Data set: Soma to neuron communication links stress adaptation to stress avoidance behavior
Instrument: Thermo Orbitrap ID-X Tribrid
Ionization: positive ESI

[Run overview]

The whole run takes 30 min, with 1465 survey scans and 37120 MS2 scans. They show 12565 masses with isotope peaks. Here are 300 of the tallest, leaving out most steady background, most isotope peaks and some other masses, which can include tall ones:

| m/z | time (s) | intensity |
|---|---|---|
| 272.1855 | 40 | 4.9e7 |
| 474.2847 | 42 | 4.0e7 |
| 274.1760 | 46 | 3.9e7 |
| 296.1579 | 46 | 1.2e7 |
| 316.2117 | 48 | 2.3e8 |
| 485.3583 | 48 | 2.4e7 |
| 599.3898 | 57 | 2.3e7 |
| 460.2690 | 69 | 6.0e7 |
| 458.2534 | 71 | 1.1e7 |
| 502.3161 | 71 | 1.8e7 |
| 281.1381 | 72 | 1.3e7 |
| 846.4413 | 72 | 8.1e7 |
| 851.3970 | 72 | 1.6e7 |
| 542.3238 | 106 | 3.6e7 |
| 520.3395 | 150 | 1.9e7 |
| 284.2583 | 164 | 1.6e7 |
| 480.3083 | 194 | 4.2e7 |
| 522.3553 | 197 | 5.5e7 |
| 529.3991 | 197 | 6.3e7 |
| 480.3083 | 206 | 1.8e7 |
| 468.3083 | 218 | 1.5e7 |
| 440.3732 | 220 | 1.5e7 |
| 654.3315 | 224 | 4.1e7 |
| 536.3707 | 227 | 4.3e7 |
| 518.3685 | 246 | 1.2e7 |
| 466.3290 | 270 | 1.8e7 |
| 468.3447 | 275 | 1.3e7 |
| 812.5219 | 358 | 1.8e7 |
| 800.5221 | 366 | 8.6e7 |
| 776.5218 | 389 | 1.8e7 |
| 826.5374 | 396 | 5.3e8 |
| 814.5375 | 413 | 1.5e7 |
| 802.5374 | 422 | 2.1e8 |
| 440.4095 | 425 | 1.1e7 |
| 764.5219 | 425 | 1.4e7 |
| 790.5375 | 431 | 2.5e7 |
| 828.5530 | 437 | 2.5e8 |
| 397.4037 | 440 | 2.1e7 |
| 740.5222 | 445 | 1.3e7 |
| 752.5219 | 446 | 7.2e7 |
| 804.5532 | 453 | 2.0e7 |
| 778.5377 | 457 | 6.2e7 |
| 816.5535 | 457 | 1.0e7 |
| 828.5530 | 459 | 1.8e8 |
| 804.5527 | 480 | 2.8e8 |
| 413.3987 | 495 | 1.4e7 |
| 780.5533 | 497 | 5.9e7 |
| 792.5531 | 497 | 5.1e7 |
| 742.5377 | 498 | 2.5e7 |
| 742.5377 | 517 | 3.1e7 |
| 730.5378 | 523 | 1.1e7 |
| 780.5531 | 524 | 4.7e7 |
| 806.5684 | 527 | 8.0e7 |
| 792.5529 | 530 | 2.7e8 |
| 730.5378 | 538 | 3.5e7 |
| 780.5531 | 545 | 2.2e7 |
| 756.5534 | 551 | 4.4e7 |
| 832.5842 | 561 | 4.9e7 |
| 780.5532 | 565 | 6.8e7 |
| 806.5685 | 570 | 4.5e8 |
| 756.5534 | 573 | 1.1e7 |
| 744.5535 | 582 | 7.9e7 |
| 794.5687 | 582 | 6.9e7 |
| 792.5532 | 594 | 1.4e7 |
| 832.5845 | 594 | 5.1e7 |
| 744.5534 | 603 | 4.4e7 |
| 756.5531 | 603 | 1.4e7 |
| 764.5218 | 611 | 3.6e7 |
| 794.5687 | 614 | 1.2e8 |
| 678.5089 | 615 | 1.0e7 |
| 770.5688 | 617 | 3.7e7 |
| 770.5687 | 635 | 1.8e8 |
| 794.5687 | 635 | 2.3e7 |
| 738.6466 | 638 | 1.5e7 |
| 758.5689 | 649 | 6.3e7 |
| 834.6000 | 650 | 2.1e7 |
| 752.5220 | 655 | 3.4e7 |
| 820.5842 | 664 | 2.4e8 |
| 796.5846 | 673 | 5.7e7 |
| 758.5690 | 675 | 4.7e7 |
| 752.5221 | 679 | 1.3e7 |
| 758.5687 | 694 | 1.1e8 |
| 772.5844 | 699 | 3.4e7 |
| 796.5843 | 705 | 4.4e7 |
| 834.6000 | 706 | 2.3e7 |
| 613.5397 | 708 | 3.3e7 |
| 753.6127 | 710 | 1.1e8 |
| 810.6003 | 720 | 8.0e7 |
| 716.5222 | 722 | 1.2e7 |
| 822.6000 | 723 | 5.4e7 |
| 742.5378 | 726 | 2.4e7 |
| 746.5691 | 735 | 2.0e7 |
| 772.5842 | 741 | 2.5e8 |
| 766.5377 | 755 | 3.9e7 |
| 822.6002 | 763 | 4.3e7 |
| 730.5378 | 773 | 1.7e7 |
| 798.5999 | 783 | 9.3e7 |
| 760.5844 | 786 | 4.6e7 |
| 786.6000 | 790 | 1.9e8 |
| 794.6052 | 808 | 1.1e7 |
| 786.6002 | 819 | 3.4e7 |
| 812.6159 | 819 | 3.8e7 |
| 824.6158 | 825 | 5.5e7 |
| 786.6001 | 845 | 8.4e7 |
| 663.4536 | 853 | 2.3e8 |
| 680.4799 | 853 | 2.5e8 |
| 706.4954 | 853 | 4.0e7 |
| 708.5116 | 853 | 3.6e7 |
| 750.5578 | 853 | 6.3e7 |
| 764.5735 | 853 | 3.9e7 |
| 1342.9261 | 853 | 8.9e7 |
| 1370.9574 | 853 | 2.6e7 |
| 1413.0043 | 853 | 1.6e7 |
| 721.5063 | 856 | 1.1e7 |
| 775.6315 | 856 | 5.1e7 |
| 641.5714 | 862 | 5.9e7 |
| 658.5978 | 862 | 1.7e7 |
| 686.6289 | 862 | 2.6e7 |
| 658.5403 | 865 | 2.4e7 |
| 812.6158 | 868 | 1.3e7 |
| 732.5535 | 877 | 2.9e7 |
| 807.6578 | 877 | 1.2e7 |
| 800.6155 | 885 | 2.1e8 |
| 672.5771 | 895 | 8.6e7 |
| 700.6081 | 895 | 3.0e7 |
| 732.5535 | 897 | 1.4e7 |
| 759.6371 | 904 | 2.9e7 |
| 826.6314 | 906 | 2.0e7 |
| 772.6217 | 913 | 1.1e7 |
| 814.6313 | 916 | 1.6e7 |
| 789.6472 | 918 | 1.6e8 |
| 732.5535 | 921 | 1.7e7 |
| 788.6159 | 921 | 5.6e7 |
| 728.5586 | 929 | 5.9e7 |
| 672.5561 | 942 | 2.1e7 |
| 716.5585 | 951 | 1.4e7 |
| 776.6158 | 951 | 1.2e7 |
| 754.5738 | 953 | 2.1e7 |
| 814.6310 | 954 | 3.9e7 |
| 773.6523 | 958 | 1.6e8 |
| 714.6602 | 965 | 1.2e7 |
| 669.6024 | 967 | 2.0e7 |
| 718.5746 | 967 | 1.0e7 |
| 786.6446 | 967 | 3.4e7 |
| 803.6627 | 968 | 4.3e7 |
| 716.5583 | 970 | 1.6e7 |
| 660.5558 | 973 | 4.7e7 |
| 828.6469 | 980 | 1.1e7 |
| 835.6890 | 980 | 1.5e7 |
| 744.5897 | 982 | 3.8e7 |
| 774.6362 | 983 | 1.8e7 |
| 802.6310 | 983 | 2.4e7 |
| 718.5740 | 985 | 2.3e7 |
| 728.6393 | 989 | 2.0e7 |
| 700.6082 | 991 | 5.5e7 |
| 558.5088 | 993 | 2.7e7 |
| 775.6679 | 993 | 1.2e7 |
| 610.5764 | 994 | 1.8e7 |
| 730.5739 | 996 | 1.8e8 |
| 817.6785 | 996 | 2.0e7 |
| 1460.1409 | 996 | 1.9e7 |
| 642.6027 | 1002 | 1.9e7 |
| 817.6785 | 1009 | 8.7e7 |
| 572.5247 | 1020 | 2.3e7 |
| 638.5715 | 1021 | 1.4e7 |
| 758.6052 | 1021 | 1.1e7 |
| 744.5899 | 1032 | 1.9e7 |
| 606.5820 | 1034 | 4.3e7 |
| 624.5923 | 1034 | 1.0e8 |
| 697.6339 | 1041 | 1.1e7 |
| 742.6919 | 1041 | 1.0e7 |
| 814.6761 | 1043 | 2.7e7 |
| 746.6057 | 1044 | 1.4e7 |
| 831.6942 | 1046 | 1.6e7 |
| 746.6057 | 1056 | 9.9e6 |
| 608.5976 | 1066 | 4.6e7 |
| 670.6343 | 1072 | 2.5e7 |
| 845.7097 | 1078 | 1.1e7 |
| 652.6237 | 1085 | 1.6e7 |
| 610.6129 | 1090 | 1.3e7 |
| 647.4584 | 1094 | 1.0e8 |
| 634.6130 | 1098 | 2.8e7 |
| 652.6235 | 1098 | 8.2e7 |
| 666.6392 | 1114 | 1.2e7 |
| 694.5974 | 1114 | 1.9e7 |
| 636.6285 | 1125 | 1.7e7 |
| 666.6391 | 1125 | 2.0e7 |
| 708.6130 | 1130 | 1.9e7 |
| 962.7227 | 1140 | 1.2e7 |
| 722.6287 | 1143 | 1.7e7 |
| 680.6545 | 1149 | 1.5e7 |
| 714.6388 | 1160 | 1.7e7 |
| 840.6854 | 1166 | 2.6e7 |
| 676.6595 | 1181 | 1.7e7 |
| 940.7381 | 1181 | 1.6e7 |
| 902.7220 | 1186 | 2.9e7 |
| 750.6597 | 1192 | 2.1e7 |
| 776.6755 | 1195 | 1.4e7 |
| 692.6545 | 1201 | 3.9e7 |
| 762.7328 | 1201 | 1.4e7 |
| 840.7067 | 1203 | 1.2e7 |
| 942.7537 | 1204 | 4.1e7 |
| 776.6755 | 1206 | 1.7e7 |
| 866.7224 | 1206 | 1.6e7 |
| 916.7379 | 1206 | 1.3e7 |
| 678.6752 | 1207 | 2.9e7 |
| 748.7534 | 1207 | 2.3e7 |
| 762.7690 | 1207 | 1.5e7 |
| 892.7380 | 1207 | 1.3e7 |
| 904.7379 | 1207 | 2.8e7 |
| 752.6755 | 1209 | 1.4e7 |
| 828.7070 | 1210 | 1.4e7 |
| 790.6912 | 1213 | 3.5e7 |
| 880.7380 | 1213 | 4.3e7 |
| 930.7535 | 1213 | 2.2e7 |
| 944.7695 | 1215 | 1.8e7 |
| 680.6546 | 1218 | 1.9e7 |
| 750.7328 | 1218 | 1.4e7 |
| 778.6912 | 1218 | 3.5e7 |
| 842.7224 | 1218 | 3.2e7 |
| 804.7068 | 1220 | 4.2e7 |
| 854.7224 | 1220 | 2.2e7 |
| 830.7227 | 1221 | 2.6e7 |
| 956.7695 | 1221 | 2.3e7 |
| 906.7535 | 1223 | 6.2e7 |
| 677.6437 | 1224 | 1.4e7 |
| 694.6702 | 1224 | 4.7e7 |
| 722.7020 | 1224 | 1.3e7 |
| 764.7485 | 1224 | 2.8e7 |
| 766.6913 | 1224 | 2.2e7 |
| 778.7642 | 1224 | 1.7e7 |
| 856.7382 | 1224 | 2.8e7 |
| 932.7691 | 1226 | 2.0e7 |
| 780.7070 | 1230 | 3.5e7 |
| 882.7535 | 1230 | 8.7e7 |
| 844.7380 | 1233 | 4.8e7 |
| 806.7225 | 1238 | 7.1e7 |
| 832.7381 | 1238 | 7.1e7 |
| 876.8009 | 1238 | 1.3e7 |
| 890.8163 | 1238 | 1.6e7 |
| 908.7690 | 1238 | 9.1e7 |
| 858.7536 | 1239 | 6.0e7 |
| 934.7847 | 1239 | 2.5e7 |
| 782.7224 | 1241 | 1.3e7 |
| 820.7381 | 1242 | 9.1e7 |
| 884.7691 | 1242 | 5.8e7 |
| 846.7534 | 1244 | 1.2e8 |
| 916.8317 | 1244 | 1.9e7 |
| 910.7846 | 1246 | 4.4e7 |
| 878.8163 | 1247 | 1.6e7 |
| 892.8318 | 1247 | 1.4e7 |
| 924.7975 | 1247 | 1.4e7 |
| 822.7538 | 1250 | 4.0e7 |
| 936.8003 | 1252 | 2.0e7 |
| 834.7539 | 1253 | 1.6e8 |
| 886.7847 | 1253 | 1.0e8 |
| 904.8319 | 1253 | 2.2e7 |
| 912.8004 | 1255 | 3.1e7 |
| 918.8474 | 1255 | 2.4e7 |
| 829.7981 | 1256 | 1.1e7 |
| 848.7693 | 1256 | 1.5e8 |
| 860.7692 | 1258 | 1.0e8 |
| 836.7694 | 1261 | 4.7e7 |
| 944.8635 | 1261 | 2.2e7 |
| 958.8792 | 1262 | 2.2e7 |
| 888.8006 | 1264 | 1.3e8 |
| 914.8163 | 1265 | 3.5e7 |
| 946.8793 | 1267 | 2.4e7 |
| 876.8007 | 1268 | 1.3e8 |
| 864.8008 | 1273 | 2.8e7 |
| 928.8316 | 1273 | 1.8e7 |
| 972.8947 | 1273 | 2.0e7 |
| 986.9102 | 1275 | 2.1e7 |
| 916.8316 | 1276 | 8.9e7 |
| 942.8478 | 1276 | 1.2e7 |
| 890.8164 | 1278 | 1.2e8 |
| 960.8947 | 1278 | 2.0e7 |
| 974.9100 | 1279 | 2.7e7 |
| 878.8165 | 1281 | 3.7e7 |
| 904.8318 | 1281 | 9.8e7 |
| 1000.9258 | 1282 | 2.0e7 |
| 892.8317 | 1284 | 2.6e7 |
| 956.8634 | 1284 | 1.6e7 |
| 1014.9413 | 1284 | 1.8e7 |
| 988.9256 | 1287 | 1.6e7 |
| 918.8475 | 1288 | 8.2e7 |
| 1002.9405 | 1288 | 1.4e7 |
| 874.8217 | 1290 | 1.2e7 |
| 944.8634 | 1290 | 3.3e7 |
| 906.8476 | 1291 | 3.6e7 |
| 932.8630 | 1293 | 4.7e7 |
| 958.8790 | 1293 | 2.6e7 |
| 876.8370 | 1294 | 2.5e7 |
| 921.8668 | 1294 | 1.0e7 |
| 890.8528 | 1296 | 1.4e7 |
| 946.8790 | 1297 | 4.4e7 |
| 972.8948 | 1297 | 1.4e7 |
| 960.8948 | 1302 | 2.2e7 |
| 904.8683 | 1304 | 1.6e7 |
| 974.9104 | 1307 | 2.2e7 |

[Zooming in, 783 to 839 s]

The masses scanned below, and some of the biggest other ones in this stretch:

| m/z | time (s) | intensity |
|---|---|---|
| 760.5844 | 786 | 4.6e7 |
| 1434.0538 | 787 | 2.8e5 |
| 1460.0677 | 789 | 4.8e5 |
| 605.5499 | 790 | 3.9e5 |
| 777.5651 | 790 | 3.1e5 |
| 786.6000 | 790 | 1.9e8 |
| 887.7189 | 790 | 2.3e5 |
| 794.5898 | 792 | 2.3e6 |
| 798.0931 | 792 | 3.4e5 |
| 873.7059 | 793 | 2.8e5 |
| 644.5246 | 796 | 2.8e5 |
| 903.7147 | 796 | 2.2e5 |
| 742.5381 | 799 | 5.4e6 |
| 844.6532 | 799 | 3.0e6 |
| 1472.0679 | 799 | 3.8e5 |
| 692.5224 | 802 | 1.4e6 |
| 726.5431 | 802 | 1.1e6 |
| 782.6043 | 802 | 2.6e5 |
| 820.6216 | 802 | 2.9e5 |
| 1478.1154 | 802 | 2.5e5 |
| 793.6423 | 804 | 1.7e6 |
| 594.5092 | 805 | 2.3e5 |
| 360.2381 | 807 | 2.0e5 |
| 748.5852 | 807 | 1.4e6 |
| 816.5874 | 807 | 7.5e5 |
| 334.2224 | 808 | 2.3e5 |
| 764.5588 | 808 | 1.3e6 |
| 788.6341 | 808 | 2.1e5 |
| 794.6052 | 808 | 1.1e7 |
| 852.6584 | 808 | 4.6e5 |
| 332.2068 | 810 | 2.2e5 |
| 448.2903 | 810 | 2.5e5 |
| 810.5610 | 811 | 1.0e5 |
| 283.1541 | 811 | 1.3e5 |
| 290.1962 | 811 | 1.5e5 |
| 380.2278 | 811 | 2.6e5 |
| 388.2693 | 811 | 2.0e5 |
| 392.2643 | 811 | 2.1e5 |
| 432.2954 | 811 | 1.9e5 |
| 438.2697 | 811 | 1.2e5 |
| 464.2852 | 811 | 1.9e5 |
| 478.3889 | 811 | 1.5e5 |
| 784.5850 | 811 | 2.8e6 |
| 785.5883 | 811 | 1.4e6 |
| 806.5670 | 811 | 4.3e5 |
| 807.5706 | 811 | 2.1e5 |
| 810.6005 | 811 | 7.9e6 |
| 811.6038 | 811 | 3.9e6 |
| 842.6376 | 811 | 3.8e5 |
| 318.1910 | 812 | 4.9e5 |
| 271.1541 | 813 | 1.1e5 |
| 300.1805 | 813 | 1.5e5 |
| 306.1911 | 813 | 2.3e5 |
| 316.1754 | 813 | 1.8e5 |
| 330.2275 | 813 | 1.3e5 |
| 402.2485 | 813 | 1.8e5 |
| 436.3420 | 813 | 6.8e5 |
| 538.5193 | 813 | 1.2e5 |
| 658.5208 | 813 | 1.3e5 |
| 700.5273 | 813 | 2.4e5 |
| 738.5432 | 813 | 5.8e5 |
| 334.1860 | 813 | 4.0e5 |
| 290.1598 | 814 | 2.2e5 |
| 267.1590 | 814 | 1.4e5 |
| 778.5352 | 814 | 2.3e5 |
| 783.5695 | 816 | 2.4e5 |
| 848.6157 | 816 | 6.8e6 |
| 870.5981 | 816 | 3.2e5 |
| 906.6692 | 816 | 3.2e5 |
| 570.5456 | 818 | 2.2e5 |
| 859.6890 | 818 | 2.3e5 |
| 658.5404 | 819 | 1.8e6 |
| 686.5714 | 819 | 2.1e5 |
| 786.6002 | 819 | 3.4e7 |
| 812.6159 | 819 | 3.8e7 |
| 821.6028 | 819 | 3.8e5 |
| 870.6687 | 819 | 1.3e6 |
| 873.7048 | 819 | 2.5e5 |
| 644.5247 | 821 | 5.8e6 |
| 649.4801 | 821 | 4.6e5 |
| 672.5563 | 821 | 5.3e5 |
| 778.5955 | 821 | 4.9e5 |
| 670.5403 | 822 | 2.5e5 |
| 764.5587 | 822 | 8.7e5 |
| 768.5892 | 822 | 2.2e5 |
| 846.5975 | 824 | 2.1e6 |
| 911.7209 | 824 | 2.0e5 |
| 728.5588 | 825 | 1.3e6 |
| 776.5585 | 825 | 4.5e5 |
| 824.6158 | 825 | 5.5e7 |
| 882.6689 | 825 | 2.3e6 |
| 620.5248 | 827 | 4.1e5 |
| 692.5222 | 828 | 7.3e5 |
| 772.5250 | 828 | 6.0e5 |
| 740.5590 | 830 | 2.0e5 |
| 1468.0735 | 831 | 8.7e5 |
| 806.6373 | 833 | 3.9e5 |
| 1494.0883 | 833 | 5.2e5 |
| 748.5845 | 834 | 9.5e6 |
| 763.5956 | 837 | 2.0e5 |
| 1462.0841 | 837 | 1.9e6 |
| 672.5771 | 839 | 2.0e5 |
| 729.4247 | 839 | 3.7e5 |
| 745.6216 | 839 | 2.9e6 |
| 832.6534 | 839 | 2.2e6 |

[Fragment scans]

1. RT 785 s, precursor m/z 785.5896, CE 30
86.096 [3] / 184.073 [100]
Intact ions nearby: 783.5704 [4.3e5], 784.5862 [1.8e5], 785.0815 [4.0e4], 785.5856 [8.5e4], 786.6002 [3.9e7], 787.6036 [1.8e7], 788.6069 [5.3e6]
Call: A weak lead: PC 36:3, C44H82NO8P, [M+H]+. What was isolated is the M+1 isotope of that ion.

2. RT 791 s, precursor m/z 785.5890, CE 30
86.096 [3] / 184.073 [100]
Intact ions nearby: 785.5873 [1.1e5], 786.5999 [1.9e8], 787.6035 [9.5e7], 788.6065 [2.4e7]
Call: Ion formula C44H83NO8P+; adduct and structure open. What was isolated is the M+1 isotope of that ion. The spectrum may be mixed.

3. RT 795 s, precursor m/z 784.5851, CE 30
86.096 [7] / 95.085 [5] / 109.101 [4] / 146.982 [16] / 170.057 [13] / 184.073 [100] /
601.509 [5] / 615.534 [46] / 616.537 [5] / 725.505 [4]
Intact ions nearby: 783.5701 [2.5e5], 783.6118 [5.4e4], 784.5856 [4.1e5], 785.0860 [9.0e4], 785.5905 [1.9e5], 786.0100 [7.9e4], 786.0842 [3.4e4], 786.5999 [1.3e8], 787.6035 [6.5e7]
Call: Ion C44H83NO8P+, likely [M+H]+ of C44H82NO8P; structure open.
Fragment ions:
  86.096 C5H12N+
  95.085 C7H11+
  170.057 C4H13NO4P+
  184.073 C5H15NO4P+
  615.534 C40H71O4+
Candidates for C44H82NO8P [M+H]+, with the chance of each:
  CCCCCC=CCC=CCCCCCCCC(=O)OCC(COP(=O)(O)OCCN(C)C)OC(=O)CCCCCCCCC=CCCCCCCCC (in silico) (10%)
  none of these (90%)

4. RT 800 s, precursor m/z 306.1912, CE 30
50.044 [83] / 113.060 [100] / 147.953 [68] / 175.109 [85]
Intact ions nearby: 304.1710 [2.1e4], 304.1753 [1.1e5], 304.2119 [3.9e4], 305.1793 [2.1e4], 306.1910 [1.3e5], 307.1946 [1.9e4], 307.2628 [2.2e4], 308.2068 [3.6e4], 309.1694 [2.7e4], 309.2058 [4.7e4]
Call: Best ion formula, uncertain: C14H28NO6+. This ion alone may not settle the call. Much of the strong signal is not assigned to this ion.

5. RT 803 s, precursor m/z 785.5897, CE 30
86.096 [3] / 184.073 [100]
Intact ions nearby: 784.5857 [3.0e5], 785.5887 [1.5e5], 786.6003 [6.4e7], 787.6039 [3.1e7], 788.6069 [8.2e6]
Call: Best ion formula, uncertain: C44H83NO8P+. What was isolated is the M+1 isotope of that ion.

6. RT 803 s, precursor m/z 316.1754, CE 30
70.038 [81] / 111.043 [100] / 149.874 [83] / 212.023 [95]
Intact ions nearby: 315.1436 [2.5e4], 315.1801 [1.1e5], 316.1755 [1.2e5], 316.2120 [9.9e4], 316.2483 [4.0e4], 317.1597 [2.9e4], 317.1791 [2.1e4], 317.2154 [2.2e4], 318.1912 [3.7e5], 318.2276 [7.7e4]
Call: Best ion formula, uncertain: C15H26NO6+. This ion alone may not settle the call. Much of the strong signal is not assigned to this ion. The spectrum may be mixed.

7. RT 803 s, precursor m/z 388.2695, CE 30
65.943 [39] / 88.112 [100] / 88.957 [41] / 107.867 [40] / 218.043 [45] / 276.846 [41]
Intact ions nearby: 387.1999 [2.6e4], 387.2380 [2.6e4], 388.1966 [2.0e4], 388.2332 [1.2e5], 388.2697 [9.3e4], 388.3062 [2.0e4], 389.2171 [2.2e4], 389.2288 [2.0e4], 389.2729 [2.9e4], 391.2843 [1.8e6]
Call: Best ion formula, uncertain: C20H38NO6+. This ion alone may not settle the call. Much of the strong signal is not assigned to this ion. The spectrum may be mixed.

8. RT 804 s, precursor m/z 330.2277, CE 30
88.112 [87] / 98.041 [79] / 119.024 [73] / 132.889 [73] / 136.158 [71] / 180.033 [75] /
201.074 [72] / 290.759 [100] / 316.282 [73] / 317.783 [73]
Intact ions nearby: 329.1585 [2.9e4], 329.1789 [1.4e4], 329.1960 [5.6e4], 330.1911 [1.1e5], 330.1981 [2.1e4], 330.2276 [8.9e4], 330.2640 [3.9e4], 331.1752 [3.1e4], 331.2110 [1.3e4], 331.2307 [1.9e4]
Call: Best ion formula, uncertain: C17H32NO5+. This scan alone may not settle the call. Much of the strong signal is not assigned to this ion. The spectrum may be mixed.

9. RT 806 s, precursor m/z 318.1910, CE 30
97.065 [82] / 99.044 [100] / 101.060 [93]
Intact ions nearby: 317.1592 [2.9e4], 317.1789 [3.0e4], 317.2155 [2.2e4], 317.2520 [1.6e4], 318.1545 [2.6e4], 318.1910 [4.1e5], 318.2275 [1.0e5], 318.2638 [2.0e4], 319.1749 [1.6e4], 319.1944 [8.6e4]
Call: Best ion formula, uncertain: C15H28NO6+.
Fragment ions:
  97.065 C6H9O+
  99.044 C5H7O2+
  101.060 C5H9O2+

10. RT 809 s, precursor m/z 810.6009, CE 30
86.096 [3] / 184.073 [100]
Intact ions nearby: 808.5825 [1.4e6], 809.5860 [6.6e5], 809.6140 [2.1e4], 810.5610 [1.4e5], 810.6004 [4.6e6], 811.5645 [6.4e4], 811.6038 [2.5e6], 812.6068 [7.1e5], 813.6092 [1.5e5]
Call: Level 3: PC 38:4 | C46H84NO8P | [M+H]+.
Fragment ions:
  184.073 C5H15NO4P+

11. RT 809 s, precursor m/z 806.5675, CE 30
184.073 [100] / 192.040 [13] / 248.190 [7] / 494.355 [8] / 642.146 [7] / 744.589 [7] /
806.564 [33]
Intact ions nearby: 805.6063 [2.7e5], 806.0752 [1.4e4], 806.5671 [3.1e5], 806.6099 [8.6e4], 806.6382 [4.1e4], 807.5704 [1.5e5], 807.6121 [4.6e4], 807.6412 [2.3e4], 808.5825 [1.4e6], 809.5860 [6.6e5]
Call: Ion C46H81NO8P+, likely [M+H]+ of C46H80NO8P; structure open. This scan alone may not settle the call.
Fragment ions:
  184.073 C5H15NO4P+
  806.564 C46H81NO8P+ precursor

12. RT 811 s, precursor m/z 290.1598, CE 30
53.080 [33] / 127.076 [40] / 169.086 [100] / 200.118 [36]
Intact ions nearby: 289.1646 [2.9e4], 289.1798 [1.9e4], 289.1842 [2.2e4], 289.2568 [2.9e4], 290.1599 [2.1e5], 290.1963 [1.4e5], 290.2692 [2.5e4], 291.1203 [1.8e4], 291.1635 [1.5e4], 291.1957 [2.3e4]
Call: Ion formula C13H24NO6+; adduct and structure open. This scan alone may not settle the call.

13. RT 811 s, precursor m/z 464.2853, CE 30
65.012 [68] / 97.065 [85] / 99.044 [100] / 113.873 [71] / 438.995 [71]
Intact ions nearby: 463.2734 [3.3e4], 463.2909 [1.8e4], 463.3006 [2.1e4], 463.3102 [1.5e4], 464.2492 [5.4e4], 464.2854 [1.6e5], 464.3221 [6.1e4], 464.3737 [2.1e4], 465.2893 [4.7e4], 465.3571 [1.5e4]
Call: Best ion formula, uncertain: C22H42NO9+. This ion alone may not settle the call.
Fragment ions:
  97.065 C6H9O+
  99.044 C5H7O2+

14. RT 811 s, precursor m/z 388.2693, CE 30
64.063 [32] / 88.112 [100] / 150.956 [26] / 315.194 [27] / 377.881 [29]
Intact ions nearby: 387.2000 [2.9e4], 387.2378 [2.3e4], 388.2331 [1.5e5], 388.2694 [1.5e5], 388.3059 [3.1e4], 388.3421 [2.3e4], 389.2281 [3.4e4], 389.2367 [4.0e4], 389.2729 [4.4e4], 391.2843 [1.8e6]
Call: Best ion formula, uncertain: C20H38NO6+. Much of the strong signal is not assigned to this ion. The spectrum may be mixed.

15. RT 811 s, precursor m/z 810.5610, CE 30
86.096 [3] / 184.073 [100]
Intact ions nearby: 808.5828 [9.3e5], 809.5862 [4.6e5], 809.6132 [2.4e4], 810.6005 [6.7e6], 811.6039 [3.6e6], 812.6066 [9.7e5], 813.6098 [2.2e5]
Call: Best ion formula, uncertain: C43H82NNaO9P+. This ion alone may not settle the call. The spectrum may be mixed.

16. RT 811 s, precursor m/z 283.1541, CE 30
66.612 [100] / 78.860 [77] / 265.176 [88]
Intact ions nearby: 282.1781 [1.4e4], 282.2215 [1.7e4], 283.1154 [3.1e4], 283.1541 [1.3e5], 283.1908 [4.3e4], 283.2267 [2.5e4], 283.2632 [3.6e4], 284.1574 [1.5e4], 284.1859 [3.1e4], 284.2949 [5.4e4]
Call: Best ion formula, uncertain: C15H23O5+. This scan alone may not settle the call. Much of the strong signal is not assigned to this ion. The spectrum may be mixed.

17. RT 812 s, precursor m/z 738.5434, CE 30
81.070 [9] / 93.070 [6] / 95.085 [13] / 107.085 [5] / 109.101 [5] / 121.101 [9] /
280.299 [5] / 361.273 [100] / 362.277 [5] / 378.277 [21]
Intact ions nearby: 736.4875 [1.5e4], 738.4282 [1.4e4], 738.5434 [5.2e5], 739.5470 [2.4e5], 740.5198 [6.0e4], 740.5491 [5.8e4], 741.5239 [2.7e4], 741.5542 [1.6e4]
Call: Ion formula C42H77NO7P+; adduct and structure open.
Fragment ions:
  81.070 C6H9+
  93.070 C7H9+
  95.085 C7H11+
  107.085 C8H11+
  109.101 C8H13+
  121.101 C9H13+
  280.299 C19H38N+
  361.273 C23H37O3+
  378.277 C26H36NO+

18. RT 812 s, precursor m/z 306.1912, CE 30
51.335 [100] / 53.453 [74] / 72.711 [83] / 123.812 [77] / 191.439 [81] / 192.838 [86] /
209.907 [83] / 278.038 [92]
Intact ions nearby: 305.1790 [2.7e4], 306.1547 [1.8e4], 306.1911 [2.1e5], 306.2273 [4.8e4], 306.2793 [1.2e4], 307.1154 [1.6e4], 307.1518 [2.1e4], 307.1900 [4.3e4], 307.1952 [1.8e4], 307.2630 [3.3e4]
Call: Best ion formula, uncertain: C14H28NO6+. This scan alone may not settle the call. Much of the strong signal is not assigned to this ion.

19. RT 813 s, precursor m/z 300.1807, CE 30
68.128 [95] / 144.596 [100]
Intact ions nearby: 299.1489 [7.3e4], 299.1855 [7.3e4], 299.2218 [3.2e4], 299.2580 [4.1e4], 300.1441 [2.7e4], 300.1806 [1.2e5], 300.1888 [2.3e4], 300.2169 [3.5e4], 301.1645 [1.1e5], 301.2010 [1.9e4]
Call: Best ion formula, uncertain: C15H26NO5+. This ion alone may not settle the call. Much of the strong signal is not assigned to this ion.

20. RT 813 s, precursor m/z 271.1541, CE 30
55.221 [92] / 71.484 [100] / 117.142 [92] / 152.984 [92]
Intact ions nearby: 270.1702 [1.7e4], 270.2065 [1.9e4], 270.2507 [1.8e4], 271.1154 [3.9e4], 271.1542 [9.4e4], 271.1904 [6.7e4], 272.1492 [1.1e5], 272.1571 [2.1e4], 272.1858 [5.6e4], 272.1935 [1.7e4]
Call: Best ion formula, uncertain: C14H23O5+. This ion alone may not settle the call. Much of the strong signal is not assigned to this ion. The spectrum may be mixed.

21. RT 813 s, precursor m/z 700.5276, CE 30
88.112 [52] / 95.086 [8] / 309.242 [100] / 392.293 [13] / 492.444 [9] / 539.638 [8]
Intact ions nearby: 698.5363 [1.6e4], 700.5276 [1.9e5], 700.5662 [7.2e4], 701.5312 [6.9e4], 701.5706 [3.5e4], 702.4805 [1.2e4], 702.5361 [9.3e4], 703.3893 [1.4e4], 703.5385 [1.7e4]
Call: Ion C39H75NO7P+, likely [M+H]+ of C39H74NO7P; structure open.
Fragment ions:
  88.112 C5H14N+
  95.086 C7H11+
  309.242 C19H33O3+

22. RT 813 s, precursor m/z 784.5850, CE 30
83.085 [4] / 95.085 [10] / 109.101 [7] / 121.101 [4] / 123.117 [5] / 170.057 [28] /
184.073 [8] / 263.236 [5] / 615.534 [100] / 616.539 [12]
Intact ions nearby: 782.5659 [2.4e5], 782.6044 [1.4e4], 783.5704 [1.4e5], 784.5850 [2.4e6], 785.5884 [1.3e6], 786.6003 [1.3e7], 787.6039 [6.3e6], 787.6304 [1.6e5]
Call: Ion C44H83NO8P+, likely [M+H]+ of C44H82NO8P; structure open.
Fragment ions:
  95.085 C7H11+
  109.101 C8H13+
  121.101 C9H13+
  123.117 C9H15+
  170.057 C4H13NO4P+
  184.073 C5H15NO4P+
  263.236 C18H31O+
  615.534 C40H71O4+
Candidates for C44H82NO8P [M+H]+, with the chance of each:
  CCCCCC=CCC=CCCCCCCCC(=O)OCC(COP(=O)(O)OCCN(C)C)OC(=O)CCCCCCCCC=CCCCCCCCC (in silico) (10%)
  none of these (90%)

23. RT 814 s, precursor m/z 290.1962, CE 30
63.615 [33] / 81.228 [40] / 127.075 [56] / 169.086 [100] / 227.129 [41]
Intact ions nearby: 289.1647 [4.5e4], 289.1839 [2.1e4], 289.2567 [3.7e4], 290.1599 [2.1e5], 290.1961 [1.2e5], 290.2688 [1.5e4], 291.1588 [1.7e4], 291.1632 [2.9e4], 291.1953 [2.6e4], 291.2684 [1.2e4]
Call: Best ion formula, uncertain: C14H28NO5+. This scan alone may not settle the call. Much of the strong signal is not assigned to this ion. The spectrum may be mixed.

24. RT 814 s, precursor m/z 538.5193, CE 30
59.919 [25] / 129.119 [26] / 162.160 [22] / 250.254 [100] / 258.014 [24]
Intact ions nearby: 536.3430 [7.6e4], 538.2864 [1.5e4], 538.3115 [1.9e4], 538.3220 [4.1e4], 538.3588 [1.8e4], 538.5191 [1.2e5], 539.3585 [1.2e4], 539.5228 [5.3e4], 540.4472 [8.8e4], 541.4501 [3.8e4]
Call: Best ion formula, uncertain: C34H68NO3+.

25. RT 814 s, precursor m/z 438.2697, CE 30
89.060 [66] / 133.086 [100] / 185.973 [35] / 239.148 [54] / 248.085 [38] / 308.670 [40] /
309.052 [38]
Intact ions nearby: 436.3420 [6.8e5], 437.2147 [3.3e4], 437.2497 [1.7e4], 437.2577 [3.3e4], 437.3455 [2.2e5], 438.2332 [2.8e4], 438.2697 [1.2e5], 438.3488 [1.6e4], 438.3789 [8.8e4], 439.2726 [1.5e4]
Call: Best ion formula, uncertain: C20H40NO9+. This scan alone may not settle the call. The spectrum may be mixed.
Fragment ions:
  89.060 C4H9O2+
  133.086 C6H13O3+
  239.148 C10H23O6+

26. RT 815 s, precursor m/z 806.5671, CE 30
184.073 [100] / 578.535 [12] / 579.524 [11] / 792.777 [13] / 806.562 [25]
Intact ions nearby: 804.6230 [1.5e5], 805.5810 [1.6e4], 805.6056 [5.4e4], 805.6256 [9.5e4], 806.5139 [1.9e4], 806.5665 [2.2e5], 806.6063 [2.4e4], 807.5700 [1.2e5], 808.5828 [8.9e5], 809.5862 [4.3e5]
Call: Ion formula C44H82NNaO8P+; adduct and structure open. Likely class: Glycerophospholipids. This ion alone may not settle the call.

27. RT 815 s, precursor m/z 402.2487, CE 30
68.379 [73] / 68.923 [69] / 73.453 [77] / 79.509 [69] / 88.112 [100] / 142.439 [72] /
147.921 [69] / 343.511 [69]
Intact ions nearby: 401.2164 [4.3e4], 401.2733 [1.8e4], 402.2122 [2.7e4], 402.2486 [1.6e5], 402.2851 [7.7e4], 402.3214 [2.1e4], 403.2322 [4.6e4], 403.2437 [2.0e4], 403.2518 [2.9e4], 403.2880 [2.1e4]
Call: Best ion formula, uncertain: C20H36NO7+. This ion alone may not settle the call. Much of the strong signal is not assigned to this ion.

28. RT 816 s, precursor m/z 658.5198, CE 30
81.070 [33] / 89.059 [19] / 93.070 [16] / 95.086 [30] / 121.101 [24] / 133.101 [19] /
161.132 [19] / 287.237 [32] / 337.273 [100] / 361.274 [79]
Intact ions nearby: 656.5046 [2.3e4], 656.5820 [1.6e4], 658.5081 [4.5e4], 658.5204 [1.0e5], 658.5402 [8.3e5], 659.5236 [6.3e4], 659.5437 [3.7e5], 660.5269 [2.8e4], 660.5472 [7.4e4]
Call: By mass alone: 161.132 C12H17+, 133.101 C10H13+, 121.101 C9H13+, 95.086 C7H11+, 93.070 C7H9+, 89.059 C4H9O2+, 81.070 C6H9+. Possible markers: 89.059 (polyethylene glycol unit). No confident formula. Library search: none. The spectrum may be mixed.

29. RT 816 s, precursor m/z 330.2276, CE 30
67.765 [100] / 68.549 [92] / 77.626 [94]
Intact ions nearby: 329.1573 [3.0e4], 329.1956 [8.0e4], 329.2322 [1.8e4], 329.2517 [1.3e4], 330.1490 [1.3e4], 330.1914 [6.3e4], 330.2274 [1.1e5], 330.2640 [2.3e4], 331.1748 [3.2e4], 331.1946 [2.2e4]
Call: Ion formula C17H32NO5+; adduct and structure open. This scan alone may not settle the call. Much of the strong signal is not assigned to this ion.

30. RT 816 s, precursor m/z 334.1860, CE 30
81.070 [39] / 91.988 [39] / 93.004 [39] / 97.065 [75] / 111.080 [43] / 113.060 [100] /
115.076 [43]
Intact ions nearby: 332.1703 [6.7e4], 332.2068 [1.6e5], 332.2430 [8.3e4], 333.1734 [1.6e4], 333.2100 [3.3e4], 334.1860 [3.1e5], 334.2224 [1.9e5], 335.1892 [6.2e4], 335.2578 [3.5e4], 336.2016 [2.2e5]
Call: Best ion formula, uncertain: C15H28NO7+. This scan alone may not settle the call.
Fragment ions:
  81.070 C6H9+
  97.065 C6H9O+
  111.080 C7H11O+
  113.060 C6H9O2+
  115.076 C6H11O2+

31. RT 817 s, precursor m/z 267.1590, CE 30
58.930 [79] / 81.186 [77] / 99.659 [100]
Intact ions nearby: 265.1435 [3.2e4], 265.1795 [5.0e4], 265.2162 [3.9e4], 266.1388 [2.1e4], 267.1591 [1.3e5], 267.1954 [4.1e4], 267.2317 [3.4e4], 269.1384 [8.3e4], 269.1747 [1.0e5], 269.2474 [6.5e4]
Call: Best ion formula, uncertain: C15H23O4+. This scan alone may not settle the call. Much of the strong signal is not assigned to this ion.

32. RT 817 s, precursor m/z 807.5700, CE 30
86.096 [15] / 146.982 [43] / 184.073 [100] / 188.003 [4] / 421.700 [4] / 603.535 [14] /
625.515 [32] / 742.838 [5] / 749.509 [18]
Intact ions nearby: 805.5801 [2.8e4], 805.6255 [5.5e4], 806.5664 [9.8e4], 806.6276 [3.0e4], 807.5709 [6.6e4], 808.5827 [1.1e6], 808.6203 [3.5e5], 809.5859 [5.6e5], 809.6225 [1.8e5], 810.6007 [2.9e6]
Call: Best ion formula, uncertain: C46H81NO8P+. What was isolated is the M+1 isotope of that ion.

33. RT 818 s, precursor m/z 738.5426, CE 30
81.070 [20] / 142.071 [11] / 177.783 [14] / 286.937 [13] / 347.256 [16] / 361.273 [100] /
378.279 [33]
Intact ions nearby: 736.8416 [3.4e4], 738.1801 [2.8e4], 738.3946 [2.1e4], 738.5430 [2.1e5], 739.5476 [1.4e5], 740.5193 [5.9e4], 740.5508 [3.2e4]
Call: Ion formula C42H77NO7P+; adduct and structure open.
Fragment ions:
  81.070 C6H9+
  347.256 C22H35O3+
  361.273 C23H37O3+
  378.279 C26H36NO+

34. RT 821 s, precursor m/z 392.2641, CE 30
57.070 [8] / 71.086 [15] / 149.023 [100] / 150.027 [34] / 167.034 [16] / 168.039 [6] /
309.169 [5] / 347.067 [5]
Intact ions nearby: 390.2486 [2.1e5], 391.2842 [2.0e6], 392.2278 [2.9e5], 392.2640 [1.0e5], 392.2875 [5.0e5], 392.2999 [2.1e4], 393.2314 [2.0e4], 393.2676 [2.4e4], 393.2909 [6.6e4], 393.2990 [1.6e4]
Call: Best ion formula, uncertain: C19H38NO7+. The call may need more than this one scan. The spectrum may be mixed.
Fragment ions:
  57.070 C4H9+
  71.086 C5H11+
  149.023 C8H5O3+
  167.034 C8H7O4+

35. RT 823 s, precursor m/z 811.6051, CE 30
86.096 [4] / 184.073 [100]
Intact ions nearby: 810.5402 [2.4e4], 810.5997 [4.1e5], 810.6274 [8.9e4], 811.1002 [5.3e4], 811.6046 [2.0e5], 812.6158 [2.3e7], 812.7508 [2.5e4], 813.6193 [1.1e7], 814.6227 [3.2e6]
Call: Likely the lipid PC 38:4 (C46H84NO8P, [M+H]+). What was isolated is the M+1 isotope of that ion.

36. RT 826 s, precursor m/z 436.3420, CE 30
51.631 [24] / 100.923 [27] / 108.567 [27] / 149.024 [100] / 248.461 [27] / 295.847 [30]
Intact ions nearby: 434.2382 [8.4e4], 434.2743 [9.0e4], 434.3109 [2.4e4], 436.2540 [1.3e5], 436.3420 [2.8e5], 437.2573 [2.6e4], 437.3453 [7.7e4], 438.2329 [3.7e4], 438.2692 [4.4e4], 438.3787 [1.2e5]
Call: Ion formula C26H46NO4+; adduct and structure open. Much of the strong signal is not assigned to this ion.

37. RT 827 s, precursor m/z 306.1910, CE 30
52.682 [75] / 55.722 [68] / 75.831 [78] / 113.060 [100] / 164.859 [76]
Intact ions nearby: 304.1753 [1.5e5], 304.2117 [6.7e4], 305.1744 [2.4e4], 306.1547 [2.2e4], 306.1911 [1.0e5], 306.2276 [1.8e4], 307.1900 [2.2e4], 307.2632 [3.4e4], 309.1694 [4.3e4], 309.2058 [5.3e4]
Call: Best ion formula, uncertain: C14H28NO6+. This scan alone may not settle the call. Much of the strong signal is not assigned to this ion.

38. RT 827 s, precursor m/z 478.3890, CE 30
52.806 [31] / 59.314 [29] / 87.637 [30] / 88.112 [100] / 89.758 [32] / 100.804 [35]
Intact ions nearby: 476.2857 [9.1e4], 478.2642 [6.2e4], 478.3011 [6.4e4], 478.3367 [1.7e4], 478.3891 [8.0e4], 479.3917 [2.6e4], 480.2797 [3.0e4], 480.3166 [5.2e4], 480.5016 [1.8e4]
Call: Best ion formula, uncertain: C29H52NO4+. This scan alone may not settle the call. Much of the strong signal is not assigned to this ion. The spectrum may be mixed.

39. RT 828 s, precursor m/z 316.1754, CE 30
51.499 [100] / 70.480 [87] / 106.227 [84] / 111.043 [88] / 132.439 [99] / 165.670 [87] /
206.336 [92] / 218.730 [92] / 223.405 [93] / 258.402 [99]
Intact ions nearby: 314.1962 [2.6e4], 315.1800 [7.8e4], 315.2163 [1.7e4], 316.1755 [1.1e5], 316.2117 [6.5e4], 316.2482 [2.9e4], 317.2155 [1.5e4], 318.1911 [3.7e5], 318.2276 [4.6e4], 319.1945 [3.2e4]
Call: Best ion formula, uncertain: C15H26NO6+. This scan alone may not settle the call. Much of the strong signal is not assigned to this ion.

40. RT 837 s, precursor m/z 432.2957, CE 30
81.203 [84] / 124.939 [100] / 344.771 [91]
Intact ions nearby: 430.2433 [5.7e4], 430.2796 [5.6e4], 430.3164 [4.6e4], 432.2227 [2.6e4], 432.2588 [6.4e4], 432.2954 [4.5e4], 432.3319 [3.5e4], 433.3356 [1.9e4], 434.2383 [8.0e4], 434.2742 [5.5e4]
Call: Best ion formula, uncertain: C22H42NO7+. This scan alone may not settle the call. Much of the strong signal is not assigned to this ion. The spectrum may be mixed.

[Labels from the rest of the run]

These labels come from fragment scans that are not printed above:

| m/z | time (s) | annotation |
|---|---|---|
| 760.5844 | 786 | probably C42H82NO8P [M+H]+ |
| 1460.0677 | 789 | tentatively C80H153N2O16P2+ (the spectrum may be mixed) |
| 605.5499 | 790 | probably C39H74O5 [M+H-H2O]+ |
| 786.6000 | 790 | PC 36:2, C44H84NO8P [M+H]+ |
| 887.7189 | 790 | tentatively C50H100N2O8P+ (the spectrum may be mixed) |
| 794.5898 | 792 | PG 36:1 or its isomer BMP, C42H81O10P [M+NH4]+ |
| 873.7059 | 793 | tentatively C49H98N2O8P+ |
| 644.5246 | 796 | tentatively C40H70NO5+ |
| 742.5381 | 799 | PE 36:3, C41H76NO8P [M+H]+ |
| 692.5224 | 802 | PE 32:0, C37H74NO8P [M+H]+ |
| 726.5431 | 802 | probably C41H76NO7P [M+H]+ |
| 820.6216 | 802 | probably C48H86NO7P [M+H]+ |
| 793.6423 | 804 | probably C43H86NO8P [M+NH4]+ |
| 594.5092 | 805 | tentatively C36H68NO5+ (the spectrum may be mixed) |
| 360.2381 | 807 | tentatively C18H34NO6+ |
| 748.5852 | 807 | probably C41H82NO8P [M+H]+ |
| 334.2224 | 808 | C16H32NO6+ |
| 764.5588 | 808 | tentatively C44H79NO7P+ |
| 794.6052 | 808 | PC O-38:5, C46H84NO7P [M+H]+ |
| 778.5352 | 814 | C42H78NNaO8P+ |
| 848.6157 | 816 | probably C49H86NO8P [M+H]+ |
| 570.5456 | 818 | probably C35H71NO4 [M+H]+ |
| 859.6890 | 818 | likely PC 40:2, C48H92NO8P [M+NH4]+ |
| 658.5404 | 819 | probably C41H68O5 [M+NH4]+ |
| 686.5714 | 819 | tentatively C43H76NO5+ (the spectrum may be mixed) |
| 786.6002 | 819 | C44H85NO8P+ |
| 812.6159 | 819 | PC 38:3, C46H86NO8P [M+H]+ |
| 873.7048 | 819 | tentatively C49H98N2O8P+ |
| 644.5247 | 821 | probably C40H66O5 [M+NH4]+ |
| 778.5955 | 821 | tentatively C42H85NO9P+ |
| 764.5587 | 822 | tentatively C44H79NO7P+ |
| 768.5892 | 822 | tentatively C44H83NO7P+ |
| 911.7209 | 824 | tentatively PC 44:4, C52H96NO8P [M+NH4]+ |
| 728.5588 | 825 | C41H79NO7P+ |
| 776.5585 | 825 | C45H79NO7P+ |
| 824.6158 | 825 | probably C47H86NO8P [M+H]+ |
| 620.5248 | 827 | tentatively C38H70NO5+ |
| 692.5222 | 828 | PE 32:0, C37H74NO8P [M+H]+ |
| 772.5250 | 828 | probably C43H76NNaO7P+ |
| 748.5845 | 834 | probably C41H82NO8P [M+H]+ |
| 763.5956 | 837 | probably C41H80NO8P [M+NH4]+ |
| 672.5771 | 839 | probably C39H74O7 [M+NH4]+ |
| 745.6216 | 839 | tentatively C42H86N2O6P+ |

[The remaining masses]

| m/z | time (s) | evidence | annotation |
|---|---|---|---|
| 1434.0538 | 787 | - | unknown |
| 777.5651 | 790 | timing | probably [M+H]+ of the molecule that gives 794.5898 (PG 36:1 or its isomer BMP) |
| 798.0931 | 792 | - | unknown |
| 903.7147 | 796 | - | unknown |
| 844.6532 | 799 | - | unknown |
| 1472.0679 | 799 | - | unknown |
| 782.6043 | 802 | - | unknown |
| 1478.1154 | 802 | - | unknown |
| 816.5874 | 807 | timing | probably [M+Na]+ of the molecule that gives 794.6052 (PC O-38:5) |
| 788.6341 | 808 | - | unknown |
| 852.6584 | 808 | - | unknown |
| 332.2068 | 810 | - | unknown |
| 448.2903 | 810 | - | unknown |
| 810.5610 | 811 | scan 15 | tentatively C43H82NNaO9P+ (the spectrum may be mixed) |
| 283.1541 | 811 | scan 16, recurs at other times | tentatively C15H23O5+ (the spectrum may be mixed) (perhaps background, or a peak's tail) |
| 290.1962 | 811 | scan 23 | tentatively C14H28NO5+ (the spectrum may be mixed) |
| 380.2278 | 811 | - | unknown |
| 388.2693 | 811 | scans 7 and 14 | tentatively C20H38NO6+ (the spectrum may be mixed) |
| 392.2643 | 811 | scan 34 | tentatively C19H38NO7+ (the spectrum may be mixed) |
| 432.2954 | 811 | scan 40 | tentatively C22H42NO7+ (the spectrum may be mixed) |
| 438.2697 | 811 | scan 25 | tentatively C20H40NO9+ (the spectrum may be mixed) |
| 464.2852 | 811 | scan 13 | tentatively C22H42NO9+ |
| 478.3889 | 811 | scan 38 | tentatively C29H52NO4+ (the spectrum may be mixed) |
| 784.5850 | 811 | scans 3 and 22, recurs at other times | probably C44H82NO8P [M+H]+ (perhaps background, or a peak's tail) |
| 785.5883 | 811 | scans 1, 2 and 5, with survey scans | probably an isotope peak of 784.5850 |
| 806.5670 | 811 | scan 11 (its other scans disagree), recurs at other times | probably C46H80NO8P [M+H]+ (perhaps background, or a peak's tail) |
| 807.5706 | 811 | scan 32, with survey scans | probably an isotope peak of 806.5670 |
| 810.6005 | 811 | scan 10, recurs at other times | PC 38:4, C46H84NO8P [M+H]+ (perhaps background, or a peak's tail) |
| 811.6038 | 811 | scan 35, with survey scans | probably an isotope peak of 810.6005 |
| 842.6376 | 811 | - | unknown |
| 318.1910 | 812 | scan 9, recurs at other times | tentatively C15H28NO6+ (perhaps background, or a peak's tail) |
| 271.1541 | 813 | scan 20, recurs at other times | tentatively C14H23O5+ (the spectrum may be mixed) (perhaps background, or a peak's tail) |
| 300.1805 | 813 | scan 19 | tentatively C15H26NO5+ (the spectrum may be mixed) |
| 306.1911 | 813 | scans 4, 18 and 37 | tentatively C14H28NO6+ (the spectrum may be mixed) |
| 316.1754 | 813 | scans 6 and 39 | tentatively C15H26NO6+ (the spectrum may be mixed) |
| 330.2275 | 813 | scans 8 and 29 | tentatively C17H32NO5+ (the spectrum may be mixed) |
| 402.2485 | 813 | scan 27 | tentatively C20H36NO7+ (the spectrum may be mixed) |
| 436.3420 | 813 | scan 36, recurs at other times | probably C26H46NO4+ (the spectrum may be mixed) (perhaps background, or a peak's tail) |
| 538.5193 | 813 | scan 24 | tentatively C34H68NO3+ |
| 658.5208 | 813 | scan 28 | unknown |
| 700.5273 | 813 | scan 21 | probably C39H74NO7P [M+H]+ |
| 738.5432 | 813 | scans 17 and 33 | C42H77NO7P+ |
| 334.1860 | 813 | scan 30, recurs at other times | tentatively C15H28NO7+ (perhaps background, or a peak's tail) |
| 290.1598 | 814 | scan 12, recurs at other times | probably C13H24NO6+ (perhaps background, or a peak's tail) |
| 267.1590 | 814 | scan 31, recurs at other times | tentatively C15H23O4+ (the spectrum may be mixed) (perhaps background, or a peak's tail) |
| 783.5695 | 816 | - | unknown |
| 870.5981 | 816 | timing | probably [M+Na]+ of the molecule that gives 848.6157 (C49H86NO8P) |
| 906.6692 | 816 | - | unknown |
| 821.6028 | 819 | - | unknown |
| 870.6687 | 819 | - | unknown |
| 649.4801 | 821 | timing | probably [M+Na]+ of the molecule that gives 644.5247 (C40H66O5) |
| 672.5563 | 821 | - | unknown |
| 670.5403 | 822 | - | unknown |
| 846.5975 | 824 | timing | probably [M+Na]+ of the molecule that gives 824.6158 (C47H86NO8P) |
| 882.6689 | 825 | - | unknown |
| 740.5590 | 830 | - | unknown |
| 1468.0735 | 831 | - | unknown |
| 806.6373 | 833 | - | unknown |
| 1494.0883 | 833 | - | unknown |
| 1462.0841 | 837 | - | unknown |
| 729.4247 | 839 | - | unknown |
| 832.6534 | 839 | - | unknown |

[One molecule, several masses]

- At 792 s, 2 masses probably come from one molecule, PG 36:1 or its isomer BMP (C42H81O10P): 794.5898 [M+NH4]+ and 777.5651 [M+H]+.
- At 808 s, 2 masses probably come from one molecule, PC O-38:5 (C46H84NO7P): 794.6052 [M+H]+ and 816.5874 [M+Na]+.
- At 816 s, 2 masses probably come from one molecule, C49H86NO8P: 848.6157 [M+H]+ and 870.5981 [M+Na]+.
- At 821 s, 2 masses probably come from one molecule, C40H66O5: 644.5247 [M+NH4]+ and 649.4801 [M+Na]+.
- At 825 s, 2 masses probably come from one molecule, C47H86NO8P: 824.6158 [M+H]+ and 846.5975 [M+Na]+.